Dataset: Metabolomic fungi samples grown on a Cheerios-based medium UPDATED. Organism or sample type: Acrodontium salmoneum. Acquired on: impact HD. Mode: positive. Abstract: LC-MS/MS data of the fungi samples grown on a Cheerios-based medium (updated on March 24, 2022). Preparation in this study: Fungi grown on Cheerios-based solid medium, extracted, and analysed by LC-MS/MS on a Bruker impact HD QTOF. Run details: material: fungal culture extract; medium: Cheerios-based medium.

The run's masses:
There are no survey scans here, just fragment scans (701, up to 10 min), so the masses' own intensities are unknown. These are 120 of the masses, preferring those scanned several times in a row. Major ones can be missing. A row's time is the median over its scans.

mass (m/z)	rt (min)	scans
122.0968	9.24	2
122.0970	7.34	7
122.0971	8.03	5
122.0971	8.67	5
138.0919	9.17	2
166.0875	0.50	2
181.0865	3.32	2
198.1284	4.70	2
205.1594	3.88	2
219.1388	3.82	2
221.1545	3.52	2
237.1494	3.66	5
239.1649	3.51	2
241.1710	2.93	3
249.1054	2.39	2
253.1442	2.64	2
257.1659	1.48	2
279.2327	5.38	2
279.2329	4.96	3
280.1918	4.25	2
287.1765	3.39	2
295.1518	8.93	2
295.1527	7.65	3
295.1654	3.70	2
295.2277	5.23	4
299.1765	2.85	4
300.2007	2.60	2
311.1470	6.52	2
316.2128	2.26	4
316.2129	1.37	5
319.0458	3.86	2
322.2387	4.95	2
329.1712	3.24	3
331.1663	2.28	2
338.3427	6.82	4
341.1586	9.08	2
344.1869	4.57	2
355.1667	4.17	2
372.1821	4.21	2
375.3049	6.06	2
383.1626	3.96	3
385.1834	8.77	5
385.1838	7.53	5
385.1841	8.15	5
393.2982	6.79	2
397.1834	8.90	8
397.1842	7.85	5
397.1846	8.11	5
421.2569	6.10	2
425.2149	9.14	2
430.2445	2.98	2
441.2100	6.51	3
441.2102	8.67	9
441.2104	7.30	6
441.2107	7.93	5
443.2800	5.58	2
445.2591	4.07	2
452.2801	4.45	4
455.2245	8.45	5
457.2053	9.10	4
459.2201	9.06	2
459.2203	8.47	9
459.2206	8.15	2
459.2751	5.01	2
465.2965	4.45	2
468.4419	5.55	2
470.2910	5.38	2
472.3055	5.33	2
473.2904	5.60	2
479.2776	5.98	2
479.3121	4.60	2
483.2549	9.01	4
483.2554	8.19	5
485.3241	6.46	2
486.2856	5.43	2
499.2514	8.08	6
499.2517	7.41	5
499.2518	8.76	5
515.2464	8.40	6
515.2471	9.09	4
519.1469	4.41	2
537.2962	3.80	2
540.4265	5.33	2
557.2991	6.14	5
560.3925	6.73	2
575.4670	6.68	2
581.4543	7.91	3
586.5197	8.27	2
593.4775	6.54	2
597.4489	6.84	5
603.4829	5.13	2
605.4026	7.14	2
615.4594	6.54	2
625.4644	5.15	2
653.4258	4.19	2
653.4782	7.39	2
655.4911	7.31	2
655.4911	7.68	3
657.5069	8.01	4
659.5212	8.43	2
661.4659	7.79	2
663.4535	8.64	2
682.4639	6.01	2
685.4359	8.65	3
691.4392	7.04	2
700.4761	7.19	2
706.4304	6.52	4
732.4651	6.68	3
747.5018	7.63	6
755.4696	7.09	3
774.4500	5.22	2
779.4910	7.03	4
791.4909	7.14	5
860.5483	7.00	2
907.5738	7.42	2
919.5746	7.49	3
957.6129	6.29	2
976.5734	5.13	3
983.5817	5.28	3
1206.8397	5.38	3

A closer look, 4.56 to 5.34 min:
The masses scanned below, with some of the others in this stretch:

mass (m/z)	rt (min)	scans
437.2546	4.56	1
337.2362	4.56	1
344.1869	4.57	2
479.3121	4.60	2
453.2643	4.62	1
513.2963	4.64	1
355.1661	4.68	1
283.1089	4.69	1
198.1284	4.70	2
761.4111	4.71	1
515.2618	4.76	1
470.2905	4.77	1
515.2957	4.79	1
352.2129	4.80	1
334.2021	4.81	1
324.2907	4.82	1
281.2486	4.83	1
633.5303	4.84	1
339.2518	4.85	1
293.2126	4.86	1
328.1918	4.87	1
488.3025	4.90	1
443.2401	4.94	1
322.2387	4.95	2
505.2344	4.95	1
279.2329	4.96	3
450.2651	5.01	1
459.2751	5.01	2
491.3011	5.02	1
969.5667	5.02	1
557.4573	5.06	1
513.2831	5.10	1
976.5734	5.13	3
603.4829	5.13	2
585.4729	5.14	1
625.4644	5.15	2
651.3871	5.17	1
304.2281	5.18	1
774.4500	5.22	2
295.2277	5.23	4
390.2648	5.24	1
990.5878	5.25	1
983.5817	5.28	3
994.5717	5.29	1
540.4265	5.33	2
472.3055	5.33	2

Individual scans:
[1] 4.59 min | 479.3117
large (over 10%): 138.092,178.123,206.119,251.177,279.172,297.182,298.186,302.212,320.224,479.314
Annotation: Ion formula probably C26H43N2O6+. Estimated probability 0.69.
Fragment ions: 479.314: C26H43N2O6+ precursor; 320.224: C19H30NO3+; 302.212: C19H28NO2+; 297.182: C15H25N2O4+; 279.172: C15H23N2O3+; 251.177: C14H23N2O2+; 206.119: C12H16NO2+; 178.123: C11H16NO+; 138.092: C8H12NO+

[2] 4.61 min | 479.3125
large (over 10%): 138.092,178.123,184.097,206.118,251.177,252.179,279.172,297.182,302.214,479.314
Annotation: Ion formula probably C26H43N2O6+. Estimated probability 0.69.
Fragment ions: 479.314: C26H43N2O6+ precursor; 302.214: C19H28NO2+; 297.182: C15H25N2O4+; 279.172: C15H23N2O3+; 251.177: C14H23N2O2+; 206.118: C12H16NO2+; 184.097: C9H14NO3+; 178.123: C11H16NO+; 138.092: C8H12NO+

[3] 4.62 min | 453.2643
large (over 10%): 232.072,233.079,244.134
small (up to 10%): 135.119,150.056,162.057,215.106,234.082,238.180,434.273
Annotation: Ion C26H38NaO5+, likely [M+Na]+ of C26H38O5; structure open. This scan alone may not settle the call. Estimated probability 0.82.
Possible structures for C26H38O5 [M+Na]+ (probability): 17% COC(=O)C1=C(C)C(C)(CC=C(C)CCC=C(C)CCC2OC2(C)C)C(=O)C(C)=C1O; 4% C=C1CCC(O)C(C)(C)C1CCC(C)=CCC1(C)C(=O)C(C)=C(O)C(C(=O)OC)=C1C; 79% something else
Fragment ions: 233.079: C11H14NaO4+; 232.072: C11H13NaO4+•

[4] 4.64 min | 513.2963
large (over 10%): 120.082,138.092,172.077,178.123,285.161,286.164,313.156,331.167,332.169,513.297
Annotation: By mass alone: 138.092 C8H12NO+, 120.082 C8H10N+. No confident formula. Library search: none.

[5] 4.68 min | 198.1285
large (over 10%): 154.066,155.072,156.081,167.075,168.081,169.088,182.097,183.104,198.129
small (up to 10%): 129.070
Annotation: Ion formula C14H16N+; adduct and structure open. Estimated probability 0.99.
Fragment ions: 198.129: C14H16N+ precursor; 183.104: C13H13N+•; 182.097: C13H12N+ (CH4 lost); 169.088: C12H11N+•; 168.081: C12H10N+ (C2H6 lost); 156.081: C11H10N+ (C3H6 lost); 154.066: C11H8N+ (C3H8 lost); 129.070: C10H9+ (C4H7N lost)

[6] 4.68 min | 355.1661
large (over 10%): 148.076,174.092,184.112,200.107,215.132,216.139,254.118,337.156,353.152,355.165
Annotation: Tentatively Asperorydine H, CNc1cccc2c1C(=O)C1C3C(O)=C(C(C)=O)C(=O)N3C(C)(C)C1C2 (C20H22N2O4, [M+H]+). Estimated probability 0.64.
Possible structures for C20H22N2O4 [M+H]+ (probability): 64% Asperorydine H, CNc1cccc2c1C(=O)C1C3C(O)=C(C(C)=O)C(=O)N3C(C)(C)C1C2; 36% something else
Fragment ions: 355.165: C20H23N2O4+ precursor; 337.156: C20H21N2O3+ (H2O lost); 254.118: C16H16NO2+; 216.139: C14H18NO+; 215.132: C14H17NO+•; 184.112: C13H14N+; 174.092: C11H12NO+; 148.076: C9H10NO+

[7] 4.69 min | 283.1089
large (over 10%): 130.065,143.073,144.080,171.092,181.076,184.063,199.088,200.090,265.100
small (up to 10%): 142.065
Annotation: Ion formula C16H15N2O3+; adduct and structure open. Estimated probability 0.97.
Fragment ions: 199.088: C12H11N2O+ (C4H4O2 lost); 184.063: C11H8N2O+•; 181.076: C12H9N2+; 171.092: C11H11N2+; 143.073: C10H9N+•; 142.065: C10H8N+; 130.065: C9H8N+

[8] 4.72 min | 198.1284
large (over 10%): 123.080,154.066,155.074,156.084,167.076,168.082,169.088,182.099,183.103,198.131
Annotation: Ion formula probably C14H16N+. This spectrum alone may not be enough to confirm it. Estimated probability 0.75.
Fragment ions: 198.131: C14H16N+ precursor; 169.088: C12H11N+•; 168.082: C12H10N+ (C2H6 lost); 155.074: C11H9N+•; 154.066: C11H8N+ (C3H8 lost)

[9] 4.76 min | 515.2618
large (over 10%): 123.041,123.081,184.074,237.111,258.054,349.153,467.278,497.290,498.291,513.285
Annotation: No confident formula. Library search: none.

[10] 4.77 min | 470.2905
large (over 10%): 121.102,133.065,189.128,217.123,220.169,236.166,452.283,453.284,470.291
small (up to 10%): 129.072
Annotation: By mass alone: 121.102 C9H13+. No confident formula. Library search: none.

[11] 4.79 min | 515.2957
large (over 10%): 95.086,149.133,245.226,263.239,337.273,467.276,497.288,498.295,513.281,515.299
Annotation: By mass alone: 149.133 C11H17+, 95.086 C7H11+. No confident formula. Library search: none.

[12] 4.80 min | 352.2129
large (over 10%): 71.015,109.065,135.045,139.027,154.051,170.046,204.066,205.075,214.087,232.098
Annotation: Ion C19H30NO5+, likely [M+H]+ of C19H29NO5; structure open. Estimated probability 0.80.
Fragment ions: 205.075: C11H11NO3+•; 170.046: C7H8NO4+; 154.051: C7H8NO3+; 139.027: C6H5NO3+•; 135.045: C8H7O2+; 109.065: C7H9O+

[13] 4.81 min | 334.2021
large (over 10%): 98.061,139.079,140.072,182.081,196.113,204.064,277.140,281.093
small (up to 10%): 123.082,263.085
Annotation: Ion formula probably C19H28NO4+. Some main peaks are unassigned, so the spectrum may be mixed.

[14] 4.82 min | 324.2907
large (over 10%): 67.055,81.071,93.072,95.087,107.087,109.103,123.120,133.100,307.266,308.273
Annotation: Ion formula C20H38NO2+; adduct and structure open. This scan alone may not settle the call.

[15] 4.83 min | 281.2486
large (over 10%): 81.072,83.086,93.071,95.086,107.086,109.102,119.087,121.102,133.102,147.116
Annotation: Tentatively the lipid FA 18:1;O (C18H34O3, [M+H-H2O]+). Estimated probability 0.55.
Fragment ions: 133.102: C10H13+; 121.102: C9H13+; 119.087: C9H11+; 109.102: C8H13+; 107.086: C8H11+; 95.086: C7H11+; 93.071: C7H9+; 83.086: C6H11+

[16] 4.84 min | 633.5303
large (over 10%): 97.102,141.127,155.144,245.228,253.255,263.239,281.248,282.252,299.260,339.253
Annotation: Ion formula C36H73O8+; adduct and structure open. Estimated probability 0.99. Class: Fatty Acyls.
Fragment ions: 339.253: C20H35O4+; 299.260: C18H35O3+; 281.248: C18H33O2+; 263.239: C18H31O+; 245.228: C18H29+; 155.144: C10H19O+; 141.127: C9H17O+; 97.102: C7H13+

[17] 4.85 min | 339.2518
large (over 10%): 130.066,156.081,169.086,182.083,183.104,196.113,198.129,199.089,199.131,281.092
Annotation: By mass alone: 130.066 C9H8N+. No confident formula. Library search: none.

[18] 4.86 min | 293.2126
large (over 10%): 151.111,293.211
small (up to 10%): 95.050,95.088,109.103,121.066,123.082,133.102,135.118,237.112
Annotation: Ion formula probably C18H29O3+.

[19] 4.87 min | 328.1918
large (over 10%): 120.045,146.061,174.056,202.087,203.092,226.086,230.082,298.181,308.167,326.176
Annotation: Ion formula C20H26NO3+; adduct and structure open. Estimated probability 0.95.
Fragment ions: 298.181: C19H24NO2+ (CH2O lost); 230.082: C13H12NO3+ (C7H14 lost); 226.086: C14H12NO2+; 202.087: C12H12NO2+; 174.056: C10H8NO2+; 146.061: C9H8NO+; 120.045: C7H6NO+

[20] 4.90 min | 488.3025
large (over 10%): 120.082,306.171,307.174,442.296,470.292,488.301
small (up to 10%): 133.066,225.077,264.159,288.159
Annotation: Ion formula C28H42NO6+; adduct and structure open. Estimated probability 0.98.
Fragment ions: 488.301: C28H42NO6+ precursor; 470.292: C28H40NO5+ (H2O lost); 442.296: C27H40NO4+ (CH2O2 lost); 306.171: C17H24NO4+; 288.159: C17H22NO3+; 225.077: C11H13O5+; 133.066: C9H9O+; 120.082: C8H10N+

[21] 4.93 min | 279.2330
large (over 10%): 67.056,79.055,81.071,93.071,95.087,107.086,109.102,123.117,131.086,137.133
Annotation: Probably FA 18:3, C18H30O2, as [M+H]+. Estimated probability 0.82.
Fragment ions: 137.133: C10H17+; 131.086: C10H11+; 123.117: C9H15+; 109.102: C8H13+; 107.086: C8H11+; 95.087: C7H11+; 93.071: C7H9+; 81.071: C6H9+; 79.055: C6H7+

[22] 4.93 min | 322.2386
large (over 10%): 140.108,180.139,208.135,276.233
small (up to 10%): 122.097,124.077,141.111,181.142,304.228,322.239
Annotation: Ion C19H32NO3+, likely [M+H]+ of C19H31NO3; structure open. Estimated probability 0.89.
Fragment ions: 322.239: C19H32NO3+ precursor; 304.228: C19H30NO2+ (H2O lost); 276.233: C18H30NO+ (CH2O2 lost); 208.135: C12H18NO2+; 180.139: C11H18NO+; 140.108: C8H14NO+; 124.077: C7H10NO+; 122.097: C8H12N+

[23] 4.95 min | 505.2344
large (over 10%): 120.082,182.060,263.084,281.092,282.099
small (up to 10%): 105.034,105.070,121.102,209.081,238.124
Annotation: By mass alone: 121.102 C9H13+, 105.070 C8H9+. No confident formula. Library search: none.

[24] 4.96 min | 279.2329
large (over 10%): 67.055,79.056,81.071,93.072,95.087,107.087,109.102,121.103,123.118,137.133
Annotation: Ion formula C18H31O2+; adduct and structure open. This scan alone may not settle the call. Estimated probability 0.98.
Fragment ions: 137.133: C10H17+; 123.118: C9H15+; 121.103: C9H13+; 109.102: C8H13+; 95.087: C7H11+; 81.071: C6H9+; 67.055: C5H7+

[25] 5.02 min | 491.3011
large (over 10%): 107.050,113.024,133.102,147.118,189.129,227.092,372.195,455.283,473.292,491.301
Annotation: Ion formula probably C28H43O7+. Estimated probability 0.80.
Fragment ions: 491.301: C28H43O7+ precursor; 473.292: C28H41O6+ (H2O lost); 455.283: C28H39O5+ (2 H2O lost); 372.195: C22H28O5+•; 227.092: C11H15O5+; 189.129: C13H17O+; 147.118: C11H15+; 133.102: C10H13+; 113.024: C5H5O3+; 107.050: C7H7O+

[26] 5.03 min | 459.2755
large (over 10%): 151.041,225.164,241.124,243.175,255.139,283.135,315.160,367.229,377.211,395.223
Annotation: Candidate ion formulas, none certain: C27H39O6+ 0.75. Under C27H39O6+: fragments: 395.223 C25H31O4+, 377.211 C25H29O3+, 367.229 C24H31O3+, 315.160 C19H23O4+, 283.135 C18H19O3+, 255.139 C17H19O2+, 243.175 C17H23O+, 241.124 C16H17O2+, 225.164 C17H21+, 151.041 C8H7O3+. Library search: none.

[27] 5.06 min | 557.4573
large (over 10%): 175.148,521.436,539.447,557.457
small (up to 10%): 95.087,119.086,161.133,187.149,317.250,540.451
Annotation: Ion formula probably C36H61O4+. Estimated probability 0.81.
Fragment ions: 557.457: C36H61O4+ precursor; 539.447: C36H59O3+ (H2O lost); 521.436: C36H57O2+ (2 H2O lost); 317.250: C21H33O2+; 187.149: C14H19+; 175.148: C13H19+; 161.133: C12H17+; 119.086: C9H11+; 95.087: C7H11+

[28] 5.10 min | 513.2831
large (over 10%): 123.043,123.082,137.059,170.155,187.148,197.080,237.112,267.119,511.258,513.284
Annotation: By mass alone: 170.155 C10H20NO+. No confident formula. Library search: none.

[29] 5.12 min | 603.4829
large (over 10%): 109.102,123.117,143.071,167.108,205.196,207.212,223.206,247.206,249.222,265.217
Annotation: By mass alone: 143.071 C7H11O3+, 123.117 C9H15+, 109.102 C8H13+. Candidate ion formulas, none certain: C34H67O8+ 0.40. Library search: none.

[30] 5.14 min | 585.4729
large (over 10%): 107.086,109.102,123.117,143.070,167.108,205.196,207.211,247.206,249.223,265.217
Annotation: By mass alone: 123.117 C9H15+, 109.102 C8H13+, 107.086 C8H11+. No confident formula. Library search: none.

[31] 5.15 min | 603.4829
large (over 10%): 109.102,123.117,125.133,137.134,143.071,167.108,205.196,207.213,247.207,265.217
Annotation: By mass alone: 167.108 C10H15O2+, 143.071 C7H11O3+, 137.134 C10H17+, 125.133 C9H17+, 123.117 C9H15+, 109.102 C8H13+. Candidate ion formulas, none certain: C34H67O8+ 0.37. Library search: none.

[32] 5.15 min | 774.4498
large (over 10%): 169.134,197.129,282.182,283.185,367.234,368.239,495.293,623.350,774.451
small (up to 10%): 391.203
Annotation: Ion formula probably C37H60N9O9+. This scan alone may not settle the call. Estimated probability 0.51.
Possible structures for C37H59N9O9 [M+H]+ (probability): 15% CC(C)C(NC(=O)C1CCCN1)C(=O)NC(C)(C)C(=O)NC(C)(C)C(=O)NC(CCC(N)=O)C(=O)NC(CCC(N)=O)C(=O)NC(CO)Cc1ccccc1; 85% something else
Fragment ions: 774.451: C37H60N9O9+ precursor; 391.203: C24H27N2O3+; 282.182: C14H24N3O3+; 197.129: C10H17N2O2+; 169.134: C9H17N2O+

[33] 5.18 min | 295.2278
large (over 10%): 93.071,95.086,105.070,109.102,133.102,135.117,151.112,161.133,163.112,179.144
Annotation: Ion C18H31O3+, likely [M+H]+ of C18H30O3; structure open. Estimated probability 0.81.
Fragment ions: 179.144: C12H19O+; 163.112: C11H15O+; 161.133: C12H17+; 151.112: C10H15O+; 135.117: C10H15+; 133.102: C10H13+; 109.102: C8H13+; 105.070: C8H9+; 95.086: C7H11+; 93.071: C7H9+

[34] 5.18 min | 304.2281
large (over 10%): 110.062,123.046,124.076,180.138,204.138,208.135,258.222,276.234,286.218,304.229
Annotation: Ion formula C19H30NO2+; adduct and structure open. Estimated probability 0.98.
Fragment ions: 304.229: C19H30NO2+ precursor; 286.218: C19H28NO+ (H2O lost); 276.234: C18H30NO+ (CO lost); 258.222: C18H28N+ (CH2O2 lost); 208.135: C12H18NO2+ (C7H12 lost); 204.138: C13H18NO+; 180.138: C11H18NO+; 124.076: C7H10NO+

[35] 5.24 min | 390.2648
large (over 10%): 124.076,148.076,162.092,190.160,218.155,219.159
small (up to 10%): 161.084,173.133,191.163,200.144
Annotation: Ion C23H36NO4+, likely [M+H]+ of C23H35NO4; structure open. Estimated probability 0.82.
Fragment ions: 218.155: C14H20NO+; 200.144: C14H18N+; 190.160: C13H20N+; 173.133: C13H17+; 162.092: C10H12NO+; 148.076: C9H10NO+; 124.076: C7H10NO+

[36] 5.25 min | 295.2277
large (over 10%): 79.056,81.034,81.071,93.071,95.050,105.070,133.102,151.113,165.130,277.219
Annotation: Probably FA 18:3;O, C18H30O3, as [M+H]+. Estimated probability 0.70.
Fragment ions: 277.219: C18H29O2+ (H2O lost); 151.113: C10H15O+; 133.102: C10H13+; 105.070: C8H9+; 95.050: C6H7O+; 93.071: C7H9+; 81.034: C5H5O+

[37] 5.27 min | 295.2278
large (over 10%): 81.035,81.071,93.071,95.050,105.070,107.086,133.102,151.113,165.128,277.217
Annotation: Probably FA 18:3;O, C18H30O3, as [M+H]+. Estimated probability 0.70.
Fragment ions: 277.217: C18H29O2+ (H2O lost); 165.128: C11H17O+; 151.113: C10H15O+; 133.102: C10H13+; 107.086: C8H11+; 105.070: C8H9+; 95.050: C6H7O+; 93.071: C7H9+; 81.071: C6H9+; 81.035: C5H5O+

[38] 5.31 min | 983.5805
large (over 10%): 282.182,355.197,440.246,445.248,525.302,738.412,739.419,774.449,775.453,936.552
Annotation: No confident formula. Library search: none.

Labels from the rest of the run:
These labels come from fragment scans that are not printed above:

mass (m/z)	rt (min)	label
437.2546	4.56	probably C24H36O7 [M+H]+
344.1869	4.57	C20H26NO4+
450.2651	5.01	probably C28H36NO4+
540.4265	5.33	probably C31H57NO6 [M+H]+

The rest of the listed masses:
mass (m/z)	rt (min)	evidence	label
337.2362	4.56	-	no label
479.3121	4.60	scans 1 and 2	tentatively C26H43N2O6+
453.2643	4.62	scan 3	probably C26H38O5 [M+Na]+
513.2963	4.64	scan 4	no label
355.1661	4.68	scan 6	tentatively Asperorydine H, C20H22N2O4 [M+H]+
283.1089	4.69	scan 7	C16H15N2O3+
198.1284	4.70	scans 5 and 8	C14H16N+
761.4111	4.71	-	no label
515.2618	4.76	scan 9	no label
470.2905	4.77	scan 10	no label
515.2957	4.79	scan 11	no label
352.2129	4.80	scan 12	probably C19H29NO5 [M+H]+
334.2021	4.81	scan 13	tentatively C19H28NO4+ (the spectrum may be mixed)
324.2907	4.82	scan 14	probably C20H38NO2+
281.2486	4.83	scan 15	tentatively FA 18:1;O, C18H34O3 [M+H-H2O]+
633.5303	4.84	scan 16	C36H73O8+
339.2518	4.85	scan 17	no label
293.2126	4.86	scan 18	tentatively C18H29O3+
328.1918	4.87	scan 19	C20H26NO3+
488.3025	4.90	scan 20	C28H42NO6+
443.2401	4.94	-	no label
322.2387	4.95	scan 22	probably C19H31NO3 [M+H]+
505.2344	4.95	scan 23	no label
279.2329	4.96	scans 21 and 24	likely FA 18:3, C18H30O2 [M+H]+
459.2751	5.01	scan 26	no label
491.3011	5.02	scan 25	tentatively C28H43O7+
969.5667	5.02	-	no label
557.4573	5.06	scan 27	tentatively C36H61O4+
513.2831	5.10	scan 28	no label
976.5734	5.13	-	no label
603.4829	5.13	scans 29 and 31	no label
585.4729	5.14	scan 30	no label
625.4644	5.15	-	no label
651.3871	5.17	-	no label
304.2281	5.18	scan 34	C19H30NO2+
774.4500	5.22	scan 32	tentatively C37H60N9O9+
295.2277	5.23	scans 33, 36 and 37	likely FA 18:3;O, C18H30O3 [M+H]+
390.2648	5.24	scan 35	probably C23H35NO4 [M+H]+
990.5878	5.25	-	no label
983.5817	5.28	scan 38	no label
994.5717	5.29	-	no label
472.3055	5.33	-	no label